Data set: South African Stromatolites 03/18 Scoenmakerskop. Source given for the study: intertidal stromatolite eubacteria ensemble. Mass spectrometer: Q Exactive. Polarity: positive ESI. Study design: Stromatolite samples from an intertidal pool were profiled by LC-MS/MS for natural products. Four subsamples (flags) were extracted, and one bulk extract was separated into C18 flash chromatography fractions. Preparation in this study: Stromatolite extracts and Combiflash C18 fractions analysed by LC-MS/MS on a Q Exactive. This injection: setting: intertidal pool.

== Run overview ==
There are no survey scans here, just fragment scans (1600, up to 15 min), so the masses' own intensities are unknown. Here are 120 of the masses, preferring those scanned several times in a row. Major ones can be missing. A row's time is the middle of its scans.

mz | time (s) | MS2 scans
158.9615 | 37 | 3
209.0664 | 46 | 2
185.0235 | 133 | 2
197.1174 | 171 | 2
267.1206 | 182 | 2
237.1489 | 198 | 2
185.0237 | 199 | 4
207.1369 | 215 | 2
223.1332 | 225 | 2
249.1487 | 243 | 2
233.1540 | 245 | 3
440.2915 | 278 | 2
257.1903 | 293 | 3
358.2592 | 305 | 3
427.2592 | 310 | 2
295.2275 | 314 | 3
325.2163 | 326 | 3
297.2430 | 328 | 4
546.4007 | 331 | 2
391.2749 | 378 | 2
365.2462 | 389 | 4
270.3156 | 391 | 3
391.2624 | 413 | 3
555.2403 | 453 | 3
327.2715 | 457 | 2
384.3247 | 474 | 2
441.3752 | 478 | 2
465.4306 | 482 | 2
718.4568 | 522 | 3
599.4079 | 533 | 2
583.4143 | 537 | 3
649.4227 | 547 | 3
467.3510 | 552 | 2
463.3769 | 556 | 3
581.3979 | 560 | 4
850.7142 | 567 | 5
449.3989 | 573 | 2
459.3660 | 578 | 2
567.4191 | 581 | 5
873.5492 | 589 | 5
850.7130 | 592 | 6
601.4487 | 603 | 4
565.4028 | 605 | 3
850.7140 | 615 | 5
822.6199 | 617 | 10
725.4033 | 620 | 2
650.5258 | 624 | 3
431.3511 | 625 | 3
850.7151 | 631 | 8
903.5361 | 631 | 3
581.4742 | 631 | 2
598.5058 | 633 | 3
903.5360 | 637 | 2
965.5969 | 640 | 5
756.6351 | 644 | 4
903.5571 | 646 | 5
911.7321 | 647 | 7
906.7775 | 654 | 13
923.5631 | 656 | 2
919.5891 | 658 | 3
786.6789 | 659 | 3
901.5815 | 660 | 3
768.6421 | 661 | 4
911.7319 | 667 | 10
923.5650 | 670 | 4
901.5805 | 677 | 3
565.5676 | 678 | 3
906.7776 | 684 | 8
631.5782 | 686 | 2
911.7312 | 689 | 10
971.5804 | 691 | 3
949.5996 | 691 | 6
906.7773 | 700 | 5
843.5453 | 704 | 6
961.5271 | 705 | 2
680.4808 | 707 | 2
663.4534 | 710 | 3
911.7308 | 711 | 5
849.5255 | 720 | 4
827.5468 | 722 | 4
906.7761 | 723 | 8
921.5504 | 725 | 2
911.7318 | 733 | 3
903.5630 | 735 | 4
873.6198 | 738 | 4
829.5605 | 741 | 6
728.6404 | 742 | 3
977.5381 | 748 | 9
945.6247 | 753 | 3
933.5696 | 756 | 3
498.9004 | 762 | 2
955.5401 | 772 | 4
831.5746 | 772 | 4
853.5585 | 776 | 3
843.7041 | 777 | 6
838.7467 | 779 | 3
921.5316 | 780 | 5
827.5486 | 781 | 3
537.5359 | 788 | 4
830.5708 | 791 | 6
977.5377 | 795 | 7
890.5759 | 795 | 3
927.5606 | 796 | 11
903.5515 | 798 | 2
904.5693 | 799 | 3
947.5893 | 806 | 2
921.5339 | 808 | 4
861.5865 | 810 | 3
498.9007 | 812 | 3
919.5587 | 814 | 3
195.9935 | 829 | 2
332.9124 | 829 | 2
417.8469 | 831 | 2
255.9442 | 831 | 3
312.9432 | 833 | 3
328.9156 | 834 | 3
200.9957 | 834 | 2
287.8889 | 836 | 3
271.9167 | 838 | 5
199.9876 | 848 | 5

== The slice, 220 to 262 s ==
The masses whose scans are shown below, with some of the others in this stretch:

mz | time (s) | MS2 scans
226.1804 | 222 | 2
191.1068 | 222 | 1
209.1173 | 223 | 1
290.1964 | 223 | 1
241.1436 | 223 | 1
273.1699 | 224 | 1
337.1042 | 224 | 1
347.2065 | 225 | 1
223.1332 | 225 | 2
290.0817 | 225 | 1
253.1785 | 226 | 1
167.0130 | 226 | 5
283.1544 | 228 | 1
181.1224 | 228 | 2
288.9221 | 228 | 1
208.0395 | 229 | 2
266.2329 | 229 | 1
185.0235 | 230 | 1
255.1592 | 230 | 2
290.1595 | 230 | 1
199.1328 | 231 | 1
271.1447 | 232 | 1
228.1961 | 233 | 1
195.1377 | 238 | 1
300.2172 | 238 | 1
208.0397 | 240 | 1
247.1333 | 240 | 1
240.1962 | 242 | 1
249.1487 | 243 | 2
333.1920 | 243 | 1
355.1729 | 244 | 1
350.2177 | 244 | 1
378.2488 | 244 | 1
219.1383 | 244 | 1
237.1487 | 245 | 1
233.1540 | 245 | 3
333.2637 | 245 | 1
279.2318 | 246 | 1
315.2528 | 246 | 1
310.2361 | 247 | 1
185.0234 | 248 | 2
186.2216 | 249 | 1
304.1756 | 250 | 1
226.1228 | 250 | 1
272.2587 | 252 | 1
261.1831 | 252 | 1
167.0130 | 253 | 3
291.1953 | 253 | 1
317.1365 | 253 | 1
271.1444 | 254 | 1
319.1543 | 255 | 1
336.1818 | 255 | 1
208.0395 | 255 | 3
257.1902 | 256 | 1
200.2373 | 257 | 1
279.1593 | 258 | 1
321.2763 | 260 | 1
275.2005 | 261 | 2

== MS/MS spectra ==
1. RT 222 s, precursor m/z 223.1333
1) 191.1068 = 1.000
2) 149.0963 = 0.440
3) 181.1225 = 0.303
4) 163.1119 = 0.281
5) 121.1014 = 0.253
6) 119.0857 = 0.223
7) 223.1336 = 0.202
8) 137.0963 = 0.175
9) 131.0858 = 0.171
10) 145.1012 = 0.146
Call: Composition C13H19O3+; not identified further. Estimated probability 0.99.
Annotated peaks: 223.1336: C13H19O3+ precursor | 191.1068: C12H15O2+ loss of CH4O | 181.1225: C11H17O2+ loss of C2H2O | 163.1119: C11H15O+ loss of C2H4O2 | 149.0963: C10H13O+ loss of C3H6O2 | 145.1012: C11H13+ loss of C2H6O3 | 137.0963: C9H13O+ loss of C4H6O2 | 131.0858: C10H11+ loss of C3H8O3 | 121.1014: C9H13+ loss of C4H6O3 | 119.0857: C9H11+ loss of C4H8O3

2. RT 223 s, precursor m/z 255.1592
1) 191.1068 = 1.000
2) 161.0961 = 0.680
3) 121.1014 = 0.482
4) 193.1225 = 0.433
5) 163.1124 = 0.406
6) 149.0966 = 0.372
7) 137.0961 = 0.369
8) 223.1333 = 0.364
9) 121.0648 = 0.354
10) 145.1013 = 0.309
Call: Composition C14H23O4+; not identified further. Estimated probability 0.98.
Annotated peaks: 223.1333: C13H19O3+ loss of CH4O | 193.1225: C12H17O2+ loss of C2H6O2 | 191.1068: C12H15O2+ | 163.1124: C11H15O+ loss of C3H8O3 | 161.0961: C11H13O+ | 149.0966: C10H13O+ loss of C4H10O3 | 145.1013: C11H13+ | 137.0961: C9H13O+ loss of C5H10O3 | 121.1014: C9H13+ loss of C5H10O4 | 121.0648: C8H9O+ loss of C6H14O3
Ranked candidates for C14H22O4 [M+H]+: COC=CC12CCC(C(OCOC)C1=O)C2(C)C (0.07) | COC1(OC)CCC2=C(C)C(=O)CCC2(CO)C1 (0.04) | something else (0.89)

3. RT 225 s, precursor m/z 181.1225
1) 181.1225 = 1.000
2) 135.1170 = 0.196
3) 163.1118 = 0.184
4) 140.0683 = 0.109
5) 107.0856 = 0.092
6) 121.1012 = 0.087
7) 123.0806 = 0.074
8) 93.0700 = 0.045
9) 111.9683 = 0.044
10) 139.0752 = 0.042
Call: [M+H]+ of C11H16O2; probably Dihydroactinidiolide, CC1(C)CCCC2(C)OC(=O)C=C12 or a near isomer. Estimated probability 0.76. Likely class: Benzofurans.
Annotated peaks: 181.1225: C11H17O2+ precursor | 163.1118: C11H15O+ loss of H2O | 139.0752: C8H11O2+ loss of C3H6 | 135.1170: C10H15+ loss of CH2O2 | 123.0806: C8H11O+ loss of C3H6O | 121.1012: C9H13+ loss of C2H4O2 | 107.0856: C8H11+ loss of C3H6O2 | 93.0700: C7H9+ loss of C4H8O2
Ranked candidates for C11H16O2 [M+H]+: Dihydroactinidiolide, CC1(C)CCCC2(C)OC(=O)C=C12 (0.33) | something else (0.67)

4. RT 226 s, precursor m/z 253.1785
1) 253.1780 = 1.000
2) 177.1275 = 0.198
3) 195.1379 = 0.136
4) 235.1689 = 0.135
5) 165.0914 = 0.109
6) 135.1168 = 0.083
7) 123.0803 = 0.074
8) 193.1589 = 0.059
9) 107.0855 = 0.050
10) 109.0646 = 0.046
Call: Losses from the precursor: H2O to 235.1689. By mass alone: 135.1168 C10H15+, 107.0855 C8H11+.

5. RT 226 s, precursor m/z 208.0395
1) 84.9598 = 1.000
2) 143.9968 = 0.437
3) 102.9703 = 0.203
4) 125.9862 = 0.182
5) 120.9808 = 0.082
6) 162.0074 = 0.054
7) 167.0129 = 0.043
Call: Likely calcium adduct ion: CaC7H10N3O2+. Estimated probability 0.80.

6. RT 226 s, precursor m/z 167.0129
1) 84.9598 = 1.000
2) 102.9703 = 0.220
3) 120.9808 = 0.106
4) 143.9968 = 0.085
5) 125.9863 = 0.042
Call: Reads as inorganic or metal-containing ion. Estimated probability 0.80.

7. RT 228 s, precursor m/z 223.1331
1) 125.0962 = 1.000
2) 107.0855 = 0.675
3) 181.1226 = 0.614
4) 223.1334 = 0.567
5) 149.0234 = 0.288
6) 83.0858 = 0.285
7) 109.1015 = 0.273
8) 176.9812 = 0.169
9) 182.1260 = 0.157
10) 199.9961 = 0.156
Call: Composition C13H19O3+; not identified further. Estimated probability 0.99.
Annotated peaks: 223.1334: C13H19O3+ precursor | 181.1226: C11H17O2+ loss of C2H2O | 125.0962: C8H13O+ loss of C5H6O2 | 109.1015: C8H13+ loss of C5H6O3 | 107.0855: C8H11+ loss of C5H8O3 | 83.0858: C6H11+ loss of C7H8O3

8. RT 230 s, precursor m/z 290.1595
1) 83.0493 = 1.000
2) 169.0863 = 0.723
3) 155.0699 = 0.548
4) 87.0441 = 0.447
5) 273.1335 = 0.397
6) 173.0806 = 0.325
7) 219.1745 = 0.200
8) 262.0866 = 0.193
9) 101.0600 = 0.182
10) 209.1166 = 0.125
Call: Composition C13H24NO6+; not identified further. Estimated probability 1.00.
Annotated peaks: 273.1335: C13H21O6+ loss of NH3 | 209.1166: C12H17O3+ | 173.0806: C8H13O4+ loss of C5H11NO2 | 169.0863: C9H13O3+ loss of C4H11NO3 | 155.0699: C8H11O3+ loss of C5H13NO3 | 101.0600: C5H9O2+ loss of C8H15NO4 | 87.0441: C4H7O2+ | 83.0493: C5H7O+

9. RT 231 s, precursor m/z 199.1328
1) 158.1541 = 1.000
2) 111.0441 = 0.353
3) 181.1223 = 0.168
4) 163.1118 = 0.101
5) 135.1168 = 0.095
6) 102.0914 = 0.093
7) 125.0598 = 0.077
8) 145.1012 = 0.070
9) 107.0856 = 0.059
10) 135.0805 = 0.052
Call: Ion C11H19O3+, likely [M+H]+ of C11H18O3; structure open. Some main peaks are unassigned, so the spectrum may be mixed.

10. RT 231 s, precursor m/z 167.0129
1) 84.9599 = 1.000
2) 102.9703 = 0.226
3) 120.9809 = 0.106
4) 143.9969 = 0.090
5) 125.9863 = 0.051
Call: Reads as inorganic or metal-containing ion. Estimated probability 0.80.

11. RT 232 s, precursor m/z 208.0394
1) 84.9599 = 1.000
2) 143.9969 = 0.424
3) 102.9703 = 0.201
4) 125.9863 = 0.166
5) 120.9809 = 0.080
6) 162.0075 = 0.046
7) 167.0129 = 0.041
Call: Likely calcium adduct ion: CaC7H10N3O2+. Estimated probability 0.80.

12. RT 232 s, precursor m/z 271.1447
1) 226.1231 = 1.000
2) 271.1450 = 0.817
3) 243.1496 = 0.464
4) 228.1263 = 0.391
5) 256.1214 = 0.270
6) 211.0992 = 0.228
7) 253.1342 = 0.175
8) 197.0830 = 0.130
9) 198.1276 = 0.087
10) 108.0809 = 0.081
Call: Ion C16H19N2O2+, likely [M+H]+ of C16H18N2O2; structure open. Estimated probability 0.91.
Annotated peaks: 271.1450: C16H19N2O2+ precursor | 256.1214: C15H16N2O2+• | 253.1342: C16H17N2O+ loss of H2O | 243.1496: C15H19N2O+ loss of CO | 228.1263: C14H16N2O+• | 226.1231: C15H16NO+ loss of CH3NO | 211.0992: C14H13NO+• | 198.1276: C14H16N+ loss of C2H3NO2 | 197.0830: C13H11NO+• | 108.0809: C7H10N+ loss of C9H9NO2

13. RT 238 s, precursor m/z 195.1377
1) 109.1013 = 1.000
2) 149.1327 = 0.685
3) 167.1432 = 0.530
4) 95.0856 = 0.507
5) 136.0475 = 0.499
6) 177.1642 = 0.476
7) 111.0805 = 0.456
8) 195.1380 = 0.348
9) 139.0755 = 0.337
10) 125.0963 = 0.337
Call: Composition C12H19O2+; not identified further. Estimated probability 1.00.
Annotated peaks: 195.1380: C12H19O2+ precursor | 167.1432: C11H19O+ loss of CO | 149.1327: C11H17+ loss of CH2O2 | 139.0755: C8H11O2+ loss of C4H8 | 125.0963: C8H13O+ loss of C4H6O | 111.0805: C7H11O+ loss of C5H8O | 109.1013: C8H13+ loss of C4H6O2 | 95.0856: C7H11+ loss of C5H8O2

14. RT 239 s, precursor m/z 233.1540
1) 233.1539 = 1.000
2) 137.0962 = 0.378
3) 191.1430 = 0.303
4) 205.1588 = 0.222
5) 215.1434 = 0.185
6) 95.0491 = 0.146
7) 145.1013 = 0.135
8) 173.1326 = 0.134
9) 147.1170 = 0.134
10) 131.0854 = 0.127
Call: Composition C15H21O2+; not identified further. Estimated probability 1.00.
Annotated peaks: 233.1539: C15H21O2+ precursor | 215.1434: C15H19O+ loss of H2O | 205.1588: C14H21O+ loss of CO | 191.1430: C13H19O+ loss of C2H2O | 173.1326: C13H17+ loss of C2H4O2 | 147.1170: C11H15+ loss of C4H6O2 | 145.1013: C11H13+ loss of C4H8O2 | 137.0962: C9H13O+ loss of C6H8O | 131.0854: C10H11+ loss of C5H10O2 | 95.0491: C6H7O+ loss of C9H14O

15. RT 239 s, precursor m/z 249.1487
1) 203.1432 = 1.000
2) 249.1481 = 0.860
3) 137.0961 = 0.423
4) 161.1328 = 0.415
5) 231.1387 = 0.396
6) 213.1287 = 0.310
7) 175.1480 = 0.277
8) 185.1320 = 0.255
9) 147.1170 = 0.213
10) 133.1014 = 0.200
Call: Ion C15H21O3+, likely [M+H]+ of C15H20O3; structure open. Estimated probability 0.94. Likely class: Prenol lipids.
Annotated peaks: 249.1481: C15H21O3+ precursor | 231.1387: C15H19O2+ loss of H2O | 203.1432: C14H19O+ loss of CH2O2 | 185.1320: C14H17+ loss of CH2O2 + H2O | 175.1480: C13H19+ loss of C2H2O3 | 161.1328: C12H17+ loss of C3H4O3 | 147.1170: C11H15+ loss of C4H6O3 | 137.0961: C9H13O+ loss of C6H8O2 | 133.1014: C10H13+ loss of C5H8O3

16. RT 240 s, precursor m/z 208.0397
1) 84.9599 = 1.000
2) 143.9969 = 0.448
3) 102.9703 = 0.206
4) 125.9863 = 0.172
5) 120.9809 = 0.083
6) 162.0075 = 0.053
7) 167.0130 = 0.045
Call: Likely calcium adduct ion: CaC7H10N3O2+. Estimated probability 0.80.

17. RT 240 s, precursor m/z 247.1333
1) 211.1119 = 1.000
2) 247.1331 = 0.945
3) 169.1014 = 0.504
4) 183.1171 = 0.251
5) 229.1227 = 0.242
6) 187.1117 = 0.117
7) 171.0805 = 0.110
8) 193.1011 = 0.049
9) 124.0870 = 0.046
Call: Composition C15H19O3+; not identified further. Estimated probability 1.00.
Annotated peaks: 247.1331: C15H19O3+ precursor | 229.1227: C15H17O2+ loss of H2O | 211.1119: C15H15O+ loss of 2 H2O | 193.1011: C15H13+ loss of 3 H2O | 187.1117: C13H15O+ loss of C2H4O2 | 183.1171: C14H15+ loss of CH2O2 + H2O | 171.0805: C12H11O+ loss of C3H8O2 | 169.1014: C13H13+ loss of C2H6O3

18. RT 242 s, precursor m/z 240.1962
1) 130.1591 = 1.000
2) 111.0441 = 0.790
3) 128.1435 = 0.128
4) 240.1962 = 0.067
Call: Ion C14H26NO2+, likely [M+H]+ of C14H25NO2; structure open. Estimated probability 0.92.
Annotated peaks: 240.1962: C14H26NO2+ precursor | 130.1591: C8H20N+ loss of C6H6O2 | 128.1435: C8H18N+ loss of C6H8O2 | 111.0441: C6H7O2+ loss of C8H19N
Ranked candidates for C14H25NO2 [M+H]+: [5-[(octylamino)methyl]furan-2-yl]methanol, CCCCCCCCNCc1ccc(CO)o1 (0.45) | [5-[(dibutylamino)methyl]furan-2-yl]methanol, CCCCN(CCCC)Cc1ccc(CO)o1 (0.24) | [5-[[bis(2-methylpropyl)amino]methyl]furan-2-yl]methanol, CC(C)CN(Cc1ccc(CO)o1)CC(C)C (0.04) | something else (0.27)

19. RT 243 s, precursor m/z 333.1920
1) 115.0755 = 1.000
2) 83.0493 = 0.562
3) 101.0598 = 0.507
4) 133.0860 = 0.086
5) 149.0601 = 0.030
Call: Ion C16H29O7+, likely [M+H]+ of C16H28O7; structure open. Estimated probability 0.98.
Annotated peaks: 133.0860: C6H13O3+ | 115.0755: C6H11O2+ | 101.0598: C5H9O2+ | 83.0493: C5H7O+

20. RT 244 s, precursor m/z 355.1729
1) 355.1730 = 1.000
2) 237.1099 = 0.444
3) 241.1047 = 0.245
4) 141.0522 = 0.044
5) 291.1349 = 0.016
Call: Comes out with scan 19, and together they fit one molecule, C16H28O7, as [M+H]+ there and [M+Na]+ here. So this ion is probably C16H28NaO7+.
Annotated peaks: 355.1730: C16H28NaO7+ precursor | 241.1047: C10H18NaO5+ loss of C6H10O2 | 237.1099: C11H18NaO4+ loss of C5H10O3 | 141.0522: C5H10NaO3+
Ranked candidates for C16H28O7 [M+Na]+: COC(=O)C(OC(=O)C(OC(=O)C(O)C(C)C)C(C)C)C(C)C (0.07) | CCCCC(O)C(=O)OC(=O)C(CCC)OC(=O)C(O)C(C)C (0.03) | something else (0.90)

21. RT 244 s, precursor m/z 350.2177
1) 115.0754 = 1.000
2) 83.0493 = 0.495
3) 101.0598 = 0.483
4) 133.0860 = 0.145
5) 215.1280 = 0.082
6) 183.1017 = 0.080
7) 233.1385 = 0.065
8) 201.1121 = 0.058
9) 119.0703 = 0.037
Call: Elutes with scan 19, and together they fit one molecule, C16H28O7, as [M+H]+ there and [M+NH4]+ here. So this ion is probably C16H32NO7+.
Annotated peaks: 233.1385: C11H21O5+ loss of C5H11NO2 | 215.1280: C11H19O4+ loss of C5H13NO3 | 201.1121: C10H17O4+ loss of C6H15NO3 | 183.1017: C10H15O3+ | 133.0860: C6H13O3+ | 115.0754: C6H11O2+ | 101.0598: C5H9O2+ | 83.0493: C5H7O+

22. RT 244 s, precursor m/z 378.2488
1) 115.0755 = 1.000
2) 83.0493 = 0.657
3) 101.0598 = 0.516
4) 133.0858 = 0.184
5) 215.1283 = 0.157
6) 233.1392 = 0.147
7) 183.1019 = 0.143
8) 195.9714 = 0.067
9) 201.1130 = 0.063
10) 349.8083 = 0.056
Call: Ion C18H36NO7+, likely [M+NH4]+ of C18H32O7; structure open. Estimated probability 0.96.
Annotated peaks: 233.1392: C11H21O5+ loss of C7H15NO2 | 215.1283: C11H19O4+ loss of C7H17NO3 | 201.1130: C10H17O4+ loss of C8H19NO3 | 183.1019: C10H15O3+ | 133.0858: C6H13O3+ | 115.0755: C6H11O2+ | 101.0598: C5H9O2+ | 83.0493: C5H7O+

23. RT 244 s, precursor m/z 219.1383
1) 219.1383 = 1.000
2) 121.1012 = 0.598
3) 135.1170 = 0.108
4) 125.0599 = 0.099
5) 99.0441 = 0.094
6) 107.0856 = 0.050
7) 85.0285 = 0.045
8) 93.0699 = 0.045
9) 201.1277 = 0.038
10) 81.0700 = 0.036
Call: Composition C14H19O2+; not identified further. Estimated probability 1.00.
Annotated peaks: 219.1383: C14H19O2+ precursor | 201.1277: C14H17O+ loss of H2O | 135.1170: C10H15+ loss of C4H4O2 | 125.0599: C7H9O2+ loss of C7H10 | 121.1012: C9H13+ loss of C5H6O2 | 107.0856: C8H11+ loss of C6H8O2 | 99.0441: C5H7O2+ loss of C9H12 | 93.0699: C7H9+ loss of C7H10O2 | 85.0285: C4H5O2+ loss of C10H14 | 81.0700: C6H9+ loss of C8H10O2

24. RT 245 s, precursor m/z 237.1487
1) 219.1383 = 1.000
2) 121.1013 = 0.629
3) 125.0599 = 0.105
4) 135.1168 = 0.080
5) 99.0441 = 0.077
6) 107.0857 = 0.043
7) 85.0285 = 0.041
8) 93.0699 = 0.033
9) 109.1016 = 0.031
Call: Composition C14H21O3+; not identified further. Estimated probability 0.99.
Annotated peaks: 219.1383: C14H19O2+ loss of H2O | 135.1168: C10H15+ loss of C4H6O3 | 125.0599: C7H9O2+ loss of C7H12O | 121.1013: C9H13+ loss of C5H8O3 | 107.0857: C8H11+ loss of C6H10O3 | 99.0441: C5H7O2+ loss of C9H14O | 85.0285: C4H5O2+ loss of C10H16O

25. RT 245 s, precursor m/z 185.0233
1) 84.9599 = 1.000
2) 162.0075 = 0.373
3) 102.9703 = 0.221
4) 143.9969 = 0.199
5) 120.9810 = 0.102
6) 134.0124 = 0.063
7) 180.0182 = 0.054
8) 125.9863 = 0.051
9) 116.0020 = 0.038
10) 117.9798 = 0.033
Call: Likely calcium adduct ion: CaC5H9N2O3+. Estimated probability 0.93.

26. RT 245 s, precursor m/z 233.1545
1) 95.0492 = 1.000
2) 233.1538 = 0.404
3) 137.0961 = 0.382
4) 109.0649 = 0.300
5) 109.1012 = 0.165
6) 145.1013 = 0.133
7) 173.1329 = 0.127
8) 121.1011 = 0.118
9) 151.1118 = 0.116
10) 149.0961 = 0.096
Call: Composition C15H21O2+; not identified further. Estimated probability 1.00.
Annotated peaks: 233.1538: C15H21O2+ precursor | 173.1329: C13H17+ loss of C2H4O2 | 151.1118: C10H15O+ loss of C5H6O | 149.0961: C10H13O+ loss of C5H8O | 145.1013: C11H13+ loss of C4H8O2 | 137.0961: C9H13O+ loss of C6H8O | 121.1011: C9H13+ loss of C6H8O2 | 109.1012: C8H13+ loss of C7H8O2 | 109.0649: C7H9O+ loss of C8H12O | 95.0492: C6H7O+ loss of C9H14O

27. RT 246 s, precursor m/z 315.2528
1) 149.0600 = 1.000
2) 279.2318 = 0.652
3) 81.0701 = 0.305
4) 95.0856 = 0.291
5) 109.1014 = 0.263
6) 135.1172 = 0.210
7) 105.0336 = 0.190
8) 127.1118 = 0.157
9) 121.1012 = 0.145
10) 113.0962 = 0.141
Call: Level 3: C18H34O4 | [M+H]+ | FA 18:1;O2 or isomer. Only the carbons, unsaturation and extra oxygens of the chain are known.
Annotated peaks: 279.2318: C18H31O2+ loss of 2 H2O | 135.1172: C10H15+ | 121.1012: C9H13+ | 113.0962: C7H13O+ | 109.1014: C8H13+ | 105.0336: C7H5O+ | 95.0856: C7H11+ | 81.0701: C6H9+

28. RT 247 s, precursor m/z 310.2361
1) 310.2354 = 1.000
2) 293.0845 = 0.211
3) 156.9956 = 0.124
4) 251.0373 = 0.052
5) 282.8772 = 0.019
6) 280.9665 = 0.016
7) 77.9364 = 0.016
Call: Composition C16H33NNaO3+; not identified further. Another ion of the same compound would help confirm this.

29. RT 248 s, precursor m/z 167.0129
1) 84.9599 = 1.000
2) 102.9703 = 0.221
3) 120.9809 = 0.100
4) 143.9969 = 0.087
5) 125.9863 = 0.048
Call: Reads as inorganic or metal-containing ion. Estimated probability 0.80.

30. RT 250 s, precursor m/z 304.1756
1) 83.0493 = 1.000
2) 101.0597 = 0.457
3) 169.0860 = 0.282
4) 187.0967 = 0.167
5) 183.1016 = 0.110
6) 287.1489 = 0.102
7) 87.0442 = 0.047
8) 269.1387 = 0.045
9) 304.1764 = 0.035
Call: Composition C14H26NO6+; not identified further. Estimated probability 1.00.
Annotated peaks: 304.1764: C14H26NO6+ precursor | 287.1489: C14H23O6+ loss of NH3 | 269.1387: C14H21O5+ loss of H2O + NH3 | 187.0967: C9H15O4+ loss of C5H11NO2 | 183.1016: C10H15O3+ loss of C4H11NO3 | 169.0860: C9H13O3+ loss of C5H13NO3 | 101.0597: C5H9O2+ | 87.0442: C4H7O2+ | 83.0493: C5H7O+

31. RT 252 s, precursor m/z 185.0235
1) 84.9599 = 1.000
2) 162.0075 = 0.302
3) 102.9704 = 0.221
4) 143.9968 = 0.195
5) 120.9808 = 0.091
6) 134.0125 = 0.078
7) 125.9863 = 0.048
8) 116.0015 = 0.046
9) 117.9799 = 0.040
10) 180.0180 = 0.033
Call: Likely calcium adduct ion: CaC5H9N2O3+. Estimated probability 0.93.

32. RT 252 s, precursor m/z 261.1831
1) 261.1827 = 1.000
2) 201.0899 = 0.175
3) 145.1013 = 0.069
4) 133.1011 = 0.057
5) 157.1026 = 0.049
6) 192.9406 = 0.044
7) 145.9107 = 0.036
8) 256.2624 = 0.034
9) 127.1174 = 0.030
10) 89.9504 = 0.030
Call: By mass alone: 145.1013 C11H13+, 133.1011 C10H13+.

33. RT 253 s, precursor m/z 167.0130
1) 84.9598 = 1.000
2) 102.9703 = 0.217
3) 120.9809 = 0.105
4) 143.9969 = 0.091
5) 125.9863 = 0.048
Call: Reads as inorganic or metal-containing ion. Estimated probability 0.80.

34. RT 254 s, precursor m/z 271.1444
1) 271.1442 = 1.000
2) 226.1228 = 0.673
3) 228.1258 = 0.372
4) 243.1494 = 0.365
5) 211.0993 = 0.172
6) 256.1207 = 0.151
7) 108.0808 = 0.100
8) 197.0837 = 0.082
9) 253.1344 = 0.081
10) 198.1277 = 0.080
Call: Ion C16H19N2O2+, likely [M+H]+ of C16H18N2O2; structure open. Estimated probability 0.92.
Annotated peaks: 271.1442: C16H19N2O2+ precursor | 256.1207: C15H16N2O2+• | 253.1344: C16H17N2O+ loss of H2O | 243.1494: C15H19N2O+ loss of CO | 228.1258: C14H16N2O+• | 226.1228: C15H16NO+ loss of CH3NO | 211.0993: C14H13NO+• | 198.1277: C14H16N+ loss of C2H3NO2 | 197.0837: C13H11NO+• | 108.0808: C7H10N+ loss of C9H9NO2

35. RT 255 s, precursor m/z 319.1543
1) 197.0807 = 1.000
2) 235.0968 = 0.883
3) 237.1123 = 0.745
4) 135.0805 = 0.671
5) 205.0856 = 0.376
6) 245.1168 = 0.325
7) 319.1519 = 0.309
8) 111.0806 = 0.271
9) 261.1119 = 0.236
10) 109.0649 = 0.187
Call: Ion C18H23O5+, likely [M+H]+ of C18H22O5; structure open. Estimated probability 0.74.
Annotated peaks: 319.1519: C18H23O5+ precursor | 261.1119: C15H17O4+ loss of C3H6O | 245.1168: C15H17O3+ loss of C3H6O2 | 237.1123: C13H17O4+ loss of C5H6O | 235.0968: C13H15O4+ loss of C5H8O | 205.0856: C12H13O3+ loss of C6H10O2 | 197.0807: C10H13O4+ loss of C8H10O | 135.0805: C9H11O+ loss of C9H12O4 | 111.0806: C7H11O+ | 109.0649: C7H9O+

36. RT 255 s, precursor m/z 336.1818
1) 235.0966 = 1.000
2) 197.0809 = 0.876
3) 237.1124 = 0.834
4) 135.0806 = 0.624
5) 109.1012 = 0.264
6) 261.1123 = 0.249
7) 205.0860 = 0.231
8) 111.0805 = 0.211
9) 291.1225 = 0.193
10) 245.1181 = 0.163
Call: Appears at about the same time as scan 35, and together they fit one molecule, C18H22O5, as [M+H]+ there and [M+NH4]+ here. The ion is then C18H26NO5+.
Annotated peaks: 291.1225: C16H19O5+ loss of C2H7N | 261.1123: C15H17O4+ loss of C3H9NO | 245.1181: C15H17O3+ loss of C3H9NO2 | 237.1124: C13H17O4+ loss of C5H9NO | 235.0966: C13H15O4+ loss of C5H11NO | 205.0860: C12H13O3+ loss of C6H13NO2 | 197.0809: C10H13O4+ loss of C8H13NO | 135.0806: C9H11O+ | 111.0805: C7H11O+ | 109.1012: C8H13+
Ranked candidates for C18H22O5 [M+NH4]+: COc1c(O)c(C)c2c(c1OC)OC(C)(CC=CC(C)=O)C=C2 (in silico) (0.11) | something else (0.89)

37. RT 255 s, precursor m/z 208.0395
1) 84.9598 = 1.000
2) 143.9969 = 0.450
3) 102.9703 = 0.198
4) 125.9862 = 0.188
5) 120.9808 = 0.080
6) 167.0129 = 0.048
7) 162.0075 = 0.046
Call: Likely calcium adduct ion: CaC7H10N3O2+. Estimated probability 0.80.

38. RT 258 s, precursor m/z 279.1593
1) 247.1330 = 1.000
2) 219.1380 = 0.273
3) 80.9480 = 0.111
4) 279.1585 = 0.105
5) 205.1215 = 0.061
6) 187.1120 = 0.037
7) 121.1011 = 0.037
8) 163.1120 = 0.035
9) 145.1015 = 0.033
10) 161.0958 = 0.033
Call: Ion C16H23O4+, likely [M+H]+ of C16H22O4; structure open. Estimated probability 0.92.
Annotated peaks: 279.1585: C16H23O4+ precursor | 247.1330: C15H19O3+ loss of CH4O | 219.1380: C14H19O2+ loss of C2H4O2
Ranked candidates for C16H22O4 [M+H]+: dimethyl 2-(2-adamantylidene)butanedioate, COC(=O)CC(C(=O)OC)=C1C2CC3CC(C2)CC1C3 (0.06) | COC(=O)C1=C(C(=O)OC)C2(C)C(C)=C(C)C1(C)C2C (0.06) | something else (0.88)

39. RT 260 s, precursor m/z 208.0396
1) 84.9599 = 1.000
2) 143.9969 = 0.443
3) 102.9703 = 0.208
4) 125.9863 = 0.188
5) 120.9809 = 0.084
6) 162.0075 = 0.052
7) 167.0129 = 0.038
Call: Likely calcium adduct ion: CaC7H10N3O2+. Estimated probability 0.80.

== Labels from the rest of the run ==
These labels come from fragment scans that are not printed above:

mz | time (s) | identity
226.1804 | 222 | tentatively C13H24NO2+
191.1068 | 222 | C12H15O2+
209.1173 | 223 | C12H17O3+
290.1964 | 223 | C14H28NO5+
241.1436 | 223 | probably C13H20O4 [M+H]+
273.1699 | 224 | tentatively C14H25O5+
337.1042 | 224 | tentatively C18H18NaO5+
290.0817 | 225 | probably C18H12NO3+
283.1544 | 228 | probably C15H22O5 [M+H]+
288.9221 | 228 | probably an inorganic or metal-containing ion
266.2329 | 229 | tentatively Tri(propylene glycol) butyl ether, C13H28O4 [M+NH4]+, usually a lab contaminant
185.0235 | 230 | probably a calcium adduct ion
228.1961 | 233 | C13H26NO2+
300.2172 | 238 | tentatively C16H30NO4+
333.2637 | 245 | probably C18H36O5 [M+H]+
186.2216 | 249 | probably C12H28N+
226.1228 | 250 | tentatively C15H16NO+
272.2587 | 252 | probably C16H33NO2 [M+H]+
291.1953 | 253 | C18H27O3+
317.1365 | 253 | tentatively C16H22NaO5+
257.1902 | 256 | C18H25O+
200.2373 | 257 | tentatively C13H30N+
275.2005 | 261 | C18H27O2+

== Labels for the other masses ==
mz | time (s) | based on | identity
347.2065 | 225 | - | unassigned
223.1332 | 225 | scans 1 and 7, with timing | probably [M+H-H2O]+ of the molecule that gives 241.1436 (C13H20O4)
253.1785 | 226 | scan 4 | unassigned
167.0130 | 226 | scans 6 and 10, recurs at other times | probably an inorganic or metal-containing ion (perhaps background, or a peak's tail)
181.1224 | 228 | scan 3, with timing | likely Dihydroactinidiolide or an isomer, C11H16O2 [M+H]+, though it may just be [M+H-H2O]+ of the molecule that gives 199.1328 (C11H18O3)
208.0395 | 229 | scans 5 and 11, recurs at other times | probably a calcium adduct ion (perhaps background, or a peak's tail)
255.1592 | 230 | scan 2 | C14H23O4+
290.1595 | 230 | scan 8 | C13H24NO6+
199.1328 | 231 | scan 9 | probably C11H18O3 [M+H]+ (the spectrum may be mixed)
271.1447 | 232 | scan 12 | probably C16H18N2O2 [M+H]+
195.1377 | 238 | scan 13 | C12H19O2+
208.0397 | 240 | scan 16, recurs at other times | probably a calcium adduct ion (perhaps background, or a peak's tail)
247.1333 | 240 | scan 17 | C15H19O3+
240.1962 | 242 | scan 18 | probably C14H25NO2 [M+H]+
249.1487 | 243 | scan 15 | probably C15H20O3 [M+H]+
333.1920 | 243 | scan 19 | probably C16H28O7 [M+H]+
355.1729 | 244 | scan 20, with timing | probably [M+Na]+ of the molecule that gives 333.1920 (C16H28O7)
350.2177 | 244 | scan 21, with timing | probably [M+NH4]+ of the molecule that gives 333.1920 (C16H28O7)
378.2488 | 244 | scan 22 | probably C18H32O7 [M+NH4]+
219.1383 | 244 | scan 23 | C14H19O2+
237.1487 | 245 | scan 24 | C14H21O3+
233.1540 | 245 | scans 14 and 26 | C15H21O2+
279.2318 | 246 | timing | probably [M+H-2H2O]+ of the molecule that gives 315.2528 (tentatively FA 18:1;O2 or an isomer)
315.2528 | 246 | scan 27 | tentatively FA 18:1;O2 or an isomer, C18H34O4 [M+H]+
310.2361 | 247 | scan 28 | probably C16H33NNaO3+
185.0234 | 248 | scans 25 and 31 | probably a calcium adduct ion
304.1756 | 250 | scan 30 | C14H26NO6+
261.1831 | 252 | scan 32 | unassigned
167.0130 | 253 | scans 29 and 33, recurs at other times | probably an inorganic or metal-containing ion (perhaps background, or a peak's tail)
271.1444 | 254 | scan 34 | probably C16H18N2O2 [M+H]+
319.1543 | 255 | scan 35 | probably C18H22O5 [M+H]+
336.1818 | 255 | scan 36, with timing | probably [M+NH4]+ of the molecule that gives 319.1543 (C18H22O5)
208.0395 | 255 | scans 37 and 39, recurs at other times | probably a calcium adduct ion (perhaps background, or a peak's tail)
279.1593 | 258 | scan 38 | probably C16H22O4 [M+H]+
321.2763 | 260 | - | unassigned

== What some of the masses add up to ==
- At 223 s, 2 masses probably come from one molecule, C13H20O4: 241.1436 [M+H]+ and 223.1332 [M+H-H2O]+.
- At 243 s, 3 masses probably come from one molecule, C16H28O7: 333.1920 [M+H]+, 355.1729 [M+Na]+ and 350.2177 [M+NH4]+.
- At 246 s, 2 masses probably come from one molecule, tentatively FA 18:1;O2 or an isomer (C18H34O4): 315.2528 [M+H]+ and 279.2318 [M+H-2H2O]+.
- At 255 s, 2 masses probably come from one molecule, C18H22O5: 319.1543 [M+H]+ and 336.1818 [M+NH4]+.